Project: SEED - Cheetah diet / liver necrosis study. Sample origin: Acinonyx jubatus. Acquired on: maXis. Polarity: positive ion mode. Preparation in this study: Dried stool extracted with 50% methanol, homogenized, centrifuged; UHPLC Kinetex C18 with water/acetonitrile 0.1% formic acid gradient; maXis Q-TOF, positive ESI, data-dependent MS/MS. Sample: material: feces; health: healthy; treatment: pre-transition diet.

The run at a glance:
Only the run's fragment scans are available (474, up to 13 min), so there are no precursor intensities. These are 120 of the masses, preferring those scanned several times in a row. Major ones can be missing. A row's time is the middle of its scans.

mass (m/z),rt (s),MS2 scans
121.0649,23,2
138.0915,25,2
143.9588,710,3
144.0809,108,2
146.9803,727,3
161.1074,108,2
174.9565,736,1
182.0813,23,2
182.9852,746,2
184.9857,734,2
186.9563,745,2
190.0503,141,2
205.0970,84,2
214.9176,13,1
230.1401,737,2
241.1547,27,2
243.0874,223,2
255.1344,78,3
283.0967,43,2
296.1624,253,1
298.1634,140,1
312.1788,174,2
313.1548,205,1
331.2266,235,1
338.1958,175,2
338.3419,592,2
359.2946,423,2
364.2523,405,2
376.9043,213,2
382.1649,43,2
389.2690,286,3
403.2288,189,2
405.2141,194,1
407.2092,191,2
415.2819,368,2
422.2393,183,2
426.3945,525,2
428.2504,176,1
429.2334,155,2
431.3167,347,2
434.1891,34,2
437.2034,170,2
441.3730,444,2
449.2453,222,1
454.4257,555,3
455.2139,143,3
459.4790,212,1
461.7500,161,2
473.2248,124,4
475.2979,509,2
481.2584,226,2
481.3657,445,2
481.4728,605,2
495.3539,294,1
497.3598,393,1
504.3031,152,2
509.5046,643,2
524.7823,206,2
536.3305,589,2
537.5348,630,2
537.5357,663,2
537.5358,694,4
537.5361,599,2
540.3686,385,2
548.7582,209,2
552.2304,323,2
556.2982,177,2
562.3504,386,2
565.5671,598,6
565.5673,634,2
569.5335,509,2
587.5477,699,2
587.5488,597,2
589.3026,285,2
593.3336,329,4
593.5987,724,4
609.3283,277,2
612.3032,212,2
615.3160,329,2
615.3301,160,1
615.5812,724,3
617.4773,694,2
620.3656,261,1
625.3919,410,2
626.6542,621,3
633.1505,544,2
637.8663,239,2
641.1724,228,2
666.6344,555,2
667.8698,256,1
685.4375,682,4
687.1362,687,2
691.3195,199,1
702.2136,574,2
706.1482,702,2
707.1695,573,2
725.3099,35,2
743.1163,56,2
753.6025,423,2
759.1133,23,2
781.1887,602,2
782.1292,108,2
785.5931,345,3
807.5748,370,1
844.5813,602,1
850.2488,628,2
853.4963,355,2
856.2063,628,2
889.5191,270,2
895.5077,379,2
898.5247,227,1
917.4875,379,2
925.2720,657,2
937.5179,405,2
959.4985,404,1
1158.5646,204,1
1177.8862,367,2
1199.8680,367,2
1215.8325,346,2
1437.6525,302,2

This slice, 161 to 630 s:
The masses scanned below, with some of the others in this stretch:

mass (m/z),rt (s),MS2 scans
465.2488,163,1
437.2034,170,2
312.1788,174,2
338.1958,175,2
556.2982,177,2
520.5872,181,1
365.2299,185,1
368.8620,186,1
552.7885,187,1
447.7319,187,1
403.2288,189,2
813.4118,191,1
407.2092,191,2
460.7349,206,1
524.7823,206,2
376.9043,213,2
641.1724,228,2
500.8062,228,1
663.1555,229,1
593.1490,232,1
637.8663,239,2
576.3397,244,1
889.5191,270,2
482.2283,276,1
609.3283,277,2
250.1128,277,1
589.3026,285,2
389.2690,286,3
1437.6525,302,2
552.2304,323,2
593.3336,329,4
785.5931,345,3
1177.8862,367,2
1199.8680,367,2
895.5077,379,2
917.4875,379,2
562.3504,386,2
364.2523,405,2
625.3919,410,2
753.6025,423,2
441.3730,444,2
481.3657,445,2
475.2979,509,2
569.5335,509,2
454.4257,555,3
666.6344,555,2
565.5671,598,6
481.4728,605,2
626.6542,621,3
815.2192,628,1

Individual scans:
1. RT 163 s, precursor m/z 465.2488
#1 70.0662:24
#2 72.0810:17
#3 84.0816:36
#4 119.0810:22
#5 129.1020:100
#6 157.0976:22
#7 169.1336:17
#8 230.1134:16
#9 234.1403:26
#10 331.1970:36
Fragments with one fitting formula: 169.1336 C9H17N2O+, 157.0976 C7H13N2O2+, 129.1020 C6H13N2O+, 72.0810 C4H10N+. No confident formula. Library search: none.

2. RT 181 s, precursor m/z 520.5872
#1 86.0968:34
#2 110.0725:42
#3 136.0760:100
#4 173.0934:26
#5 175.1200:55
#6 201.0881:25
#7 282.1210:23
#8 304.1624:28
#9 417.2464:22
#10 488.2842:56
Fragments with one fitting formula: 136.0760 C8H10NO+, 86.0968 C5H12N+. Possible markers: 136.0760 (tyrosine immonium), 86.0968 (leucine or isoleucine immonium). No confident formula. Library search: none.

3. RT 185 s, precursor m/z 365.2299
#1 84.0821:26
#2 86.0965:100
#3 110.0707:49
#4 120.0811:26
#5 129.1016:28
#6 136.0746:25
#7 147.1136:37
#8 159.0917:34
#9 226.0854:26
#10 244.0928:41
Fragments with one fitting formula: 159.0917 C10H11N2+, 120.0811 C8H10N+, 86.0965 C5H12N+. Possible markers: 159.0917 (tryptophan immonium), 120.0811 (phenylalanine immonium), 86.0965 (leucine or isoleucine immonium). No confident formula. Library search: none.

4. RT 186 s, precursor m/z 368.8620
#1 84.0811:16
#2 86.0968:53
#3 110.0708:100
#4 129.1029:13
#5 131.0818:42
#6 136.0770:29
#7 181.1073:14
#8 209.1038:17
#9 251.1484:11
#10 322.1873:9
Fragments with one fitting formula: 131.0818 C5H11N2O2+, 129.1029 C6H13N2O+, 110.0708 C5H8N3+, 86.0968 C5H12N+, 84.0811 C5H10N+. Possible markers: 110.0708 (histidine immonium), 86.0968 (leucine or isoleucine immonium), 84.0811 (lysine or pipecolate immonium). No confident formula. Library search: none.

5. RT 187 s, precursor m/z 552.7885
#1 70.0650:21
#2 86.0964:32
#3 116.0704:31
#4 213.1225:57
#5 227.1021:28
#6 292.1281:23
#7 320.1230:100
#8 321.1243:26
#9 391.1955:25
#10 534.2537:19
Fragments with one fitting formula: 116.0704 C5H10NO2+, 86.0964 C5H12N+, 70.0650 C4H8N+. Possible markers: 86.0964 (leucine or isoleucine immonium), 70.0650 (proline immonium). No confident formula. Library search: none.

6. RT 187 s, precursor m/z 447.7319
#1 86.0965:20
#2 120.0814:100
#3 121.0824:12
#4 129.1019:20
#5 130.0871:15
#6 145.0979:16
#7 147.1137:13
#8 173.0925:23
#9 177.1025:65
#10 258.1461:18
Fragments with one fitting formula: 173.0925 C7H13N2O3+, 145.0979 C6H13N2O2+, 120.0814 C8H10N+, 86.0965 C5H12N+. Possible markers: 120.0814 (phenylalanine immonium), 86.0965 (leucine or isoleucine immonium). No confident formula. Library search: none.

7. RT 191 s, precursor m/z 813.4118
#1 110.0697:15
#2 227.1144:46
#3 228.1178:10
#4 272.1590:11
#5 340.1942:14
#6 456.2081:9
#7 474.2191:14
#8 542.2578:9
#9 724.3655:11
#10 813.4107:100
Ion C34H57N10O13+, likely [M+H]+ of C34H56N10O13; structure open. (p = 0.83). Class: Polypeptides.
Annotated peaks:
  m/z 813.4107 C34H57N10O13+ precursor
  m/z 340.1942 C10H26N7O6+
  m/z 227.1144 C9H15N4O3+

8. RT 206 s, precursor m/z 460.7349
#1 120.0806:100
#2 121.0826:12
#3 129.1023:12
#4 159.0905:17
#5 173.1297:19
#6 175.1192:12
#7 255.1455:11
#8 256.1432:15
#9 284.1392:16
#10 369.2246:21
Fragments with one fitting formula: 129.1023 C6H13N2O+, 120.0806 C8H10N+. Possible markers: 120.0806 (phenylalanine immonium). No confident formula. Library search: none.

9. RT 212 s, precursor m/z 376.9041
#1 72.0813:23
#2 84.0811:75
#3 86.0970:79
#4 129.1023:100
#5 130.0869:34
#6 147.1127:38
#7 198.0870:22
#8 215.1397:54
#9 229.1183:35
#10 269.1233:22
Fragments with one fitting formula: 147.1127 C6H15N2O2+, 130.0869 C6H12NO2+, 129.1023 C6H13N2O+, 86.0970 C5H12N+, 84.0811 C5H10N+, 72.0813 C4H10N+. Possible markers: 86.0970 (leucine or isoleucine immonium), 84.0811 (lysine or pipecolate immonium). No confident formula. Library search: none.

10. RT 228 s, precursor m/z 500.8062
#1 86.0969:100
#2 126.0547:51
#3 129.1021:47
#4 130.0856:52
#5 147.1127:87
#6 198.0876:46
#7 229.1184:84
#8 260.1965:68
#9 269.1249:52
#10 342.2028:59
Fragments with one fitting formula: 147.1127 C6H15N2O2+, 129.1021 C6H13N2O+, 126.0547 C6H8NO2+, 86.0969 C5H12N+. Possible markers: 86.0969 (leucine or isoleucine immonium). No confident formula. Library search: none.

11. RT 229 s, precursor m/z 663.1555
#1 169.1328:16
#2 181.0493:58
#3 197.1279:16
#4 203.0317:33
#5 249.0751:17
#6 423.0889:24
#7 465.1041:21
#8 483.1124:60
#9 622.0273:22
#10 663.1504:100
No confident formula. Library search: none.

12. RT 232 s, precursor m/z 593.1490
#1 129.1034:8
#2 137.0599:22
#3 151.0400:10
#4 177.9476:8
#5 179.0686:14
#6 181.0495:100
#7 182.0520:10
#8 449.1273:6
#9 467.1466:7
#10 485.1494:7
No confident formula. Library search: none.

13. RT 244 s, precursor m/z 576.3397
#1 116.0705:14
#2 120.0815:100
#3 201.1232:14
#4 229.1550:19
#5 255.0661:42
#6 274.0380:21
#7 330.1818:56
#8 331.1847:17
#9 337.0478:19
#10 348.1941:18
Tentative composition C29H46N5O7+. A better scan would help confirm this. (p = 0.70).
Annotated peaks:
  m/z 348.1941 C20H28O5+•
  m/z 330.1818 C18H24N3O3+
  m/z 229.1550 C11H21N2O3+
  m/z 201.1232 C9H17N2O3+
  m/z 120.0815 C8H10N+
  m/z 116.0705 C5H10NO2+

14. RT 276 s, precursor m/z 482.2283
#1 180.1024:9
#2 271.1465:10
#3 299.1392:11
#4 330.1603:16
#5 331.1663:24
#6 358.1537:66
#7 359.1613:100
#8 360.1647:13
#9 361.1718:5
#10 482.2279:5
Ion C26H32N3O6+, likely [M+H]+ of C26H31N3O6; structure open. (p = 0.78). Class: Tetrapyrroles and derivatives.
Annotated peaks:
  m/z 482.2279 C26H32N3O6+ precursor
  m/z 359.1613 C19H23N2O5+
  m/z 358.1537 C19H22N2O5+•
  m/z 331.1663 C18H23N2O4+
  m/z 330.1603 C21H20N3O+
  m/z 299.1392 C17H19N2O3+
  m/z 180.1024 C10H14NO2+

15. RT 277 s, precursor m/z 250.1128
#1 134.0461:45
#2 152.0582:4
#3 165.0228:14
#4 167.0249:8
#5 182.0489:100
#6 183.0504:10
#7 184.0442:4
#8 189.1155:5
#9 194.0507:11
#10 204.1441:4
Precursor loses C4H8 to 194.0507. Fragments with one fitting formula: 134.0461 C5H4N5+. No confident formula. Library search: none.

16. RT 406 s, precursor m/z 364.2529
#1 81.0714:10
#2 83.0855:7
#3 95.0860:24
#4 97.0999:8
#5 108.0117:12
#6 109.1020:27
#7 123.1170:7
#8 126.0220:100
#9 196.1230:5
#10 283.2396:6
[M+H]+ of C18H37NO4S; a weak lead is Tau-C16:0, CCCCCCCCCCCCCCCC(=O)NCCS(=O)(=O)O or something close to it. (p = 0.66). Class: Fatty Acyls.
Annotated peaks:
  m/z 126.0220 C2H8NO3S+
  m/z 123.1170 C9H15+
  m/z 109.1020 C8H13+
  m/z 108.0117 C2H6NO2S+
  m/z 95.0860 C7H11+
  m/z 83.0855 C6H11+

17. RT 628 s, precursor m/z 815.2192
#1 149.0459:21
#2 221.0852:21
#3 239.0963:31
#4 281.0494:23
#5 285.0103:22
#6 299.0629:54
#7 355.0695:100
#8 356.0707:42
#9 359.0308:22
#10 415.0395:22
Fragments with one fitting formula: 149.0459 C6H5N4O+. No confident formula. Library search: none.

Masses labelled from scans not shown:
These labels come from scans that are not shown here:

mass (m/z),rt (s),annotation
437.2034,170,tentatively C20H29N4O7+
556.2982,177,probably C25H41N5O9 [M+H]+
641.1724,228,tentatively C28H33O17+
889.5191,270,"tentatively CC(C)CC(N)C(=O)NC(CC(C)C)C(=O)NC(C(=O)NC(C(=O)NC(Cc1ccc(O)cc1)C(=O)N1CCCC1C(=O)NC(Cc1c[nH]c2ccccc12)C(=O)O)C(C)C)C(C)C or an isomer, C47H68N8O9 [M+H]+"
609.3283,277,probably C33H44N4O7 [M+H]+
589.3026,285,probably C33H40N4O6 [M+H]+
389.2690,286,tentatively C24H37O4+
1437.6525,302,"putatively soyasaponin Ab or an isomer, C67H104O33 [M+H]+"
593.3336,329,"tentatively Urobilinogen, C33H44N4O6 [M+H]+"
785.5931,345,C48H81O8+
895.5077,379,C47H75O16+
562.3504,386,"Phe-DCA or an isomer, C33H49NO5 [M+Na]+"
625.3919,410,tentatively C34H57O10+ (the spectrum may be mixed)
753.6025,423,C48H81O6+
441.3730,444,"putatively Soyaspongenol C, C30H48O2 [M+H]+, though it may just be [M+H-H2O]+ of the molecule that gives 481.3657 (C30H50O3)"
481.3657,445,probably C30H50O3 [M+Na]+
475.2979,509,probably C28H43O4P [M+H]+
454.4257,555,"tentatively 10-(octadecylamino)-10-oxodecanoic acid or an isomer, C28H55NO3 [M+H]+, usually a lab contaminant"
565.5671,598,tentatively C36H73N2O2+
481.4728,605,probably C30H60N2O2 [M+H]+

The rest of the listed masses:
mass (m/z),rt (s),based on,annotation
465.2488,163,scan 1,no label
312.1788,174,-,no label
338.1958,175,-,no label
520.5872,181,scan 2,no label
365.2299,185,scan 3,no label
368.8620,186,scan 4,no label
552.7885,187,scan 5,no label
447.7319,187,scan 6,no label
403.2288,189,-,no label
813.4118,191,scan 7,probably C34H56N10O13 [M+H]+
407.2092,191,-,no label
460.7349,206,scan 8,no label
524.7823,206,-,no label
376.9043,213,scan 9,no label
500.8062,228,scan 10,no label
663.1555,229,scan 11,no label
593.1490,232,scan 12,no label
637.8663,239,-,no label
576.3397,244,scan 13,tentatively C29H46N5O7+
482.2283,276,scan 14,probably C26H31N3O6 [M+H]+
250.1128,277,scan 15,no label
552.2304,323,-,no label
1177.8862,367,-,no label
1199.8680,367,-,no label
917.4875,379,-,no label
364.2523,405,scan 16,"tentatively Tau-C16:0 or an isomer, C18H37NO4S [M+H]+"
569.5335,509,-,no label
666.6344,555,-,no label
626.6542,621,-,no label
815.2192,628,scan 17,no label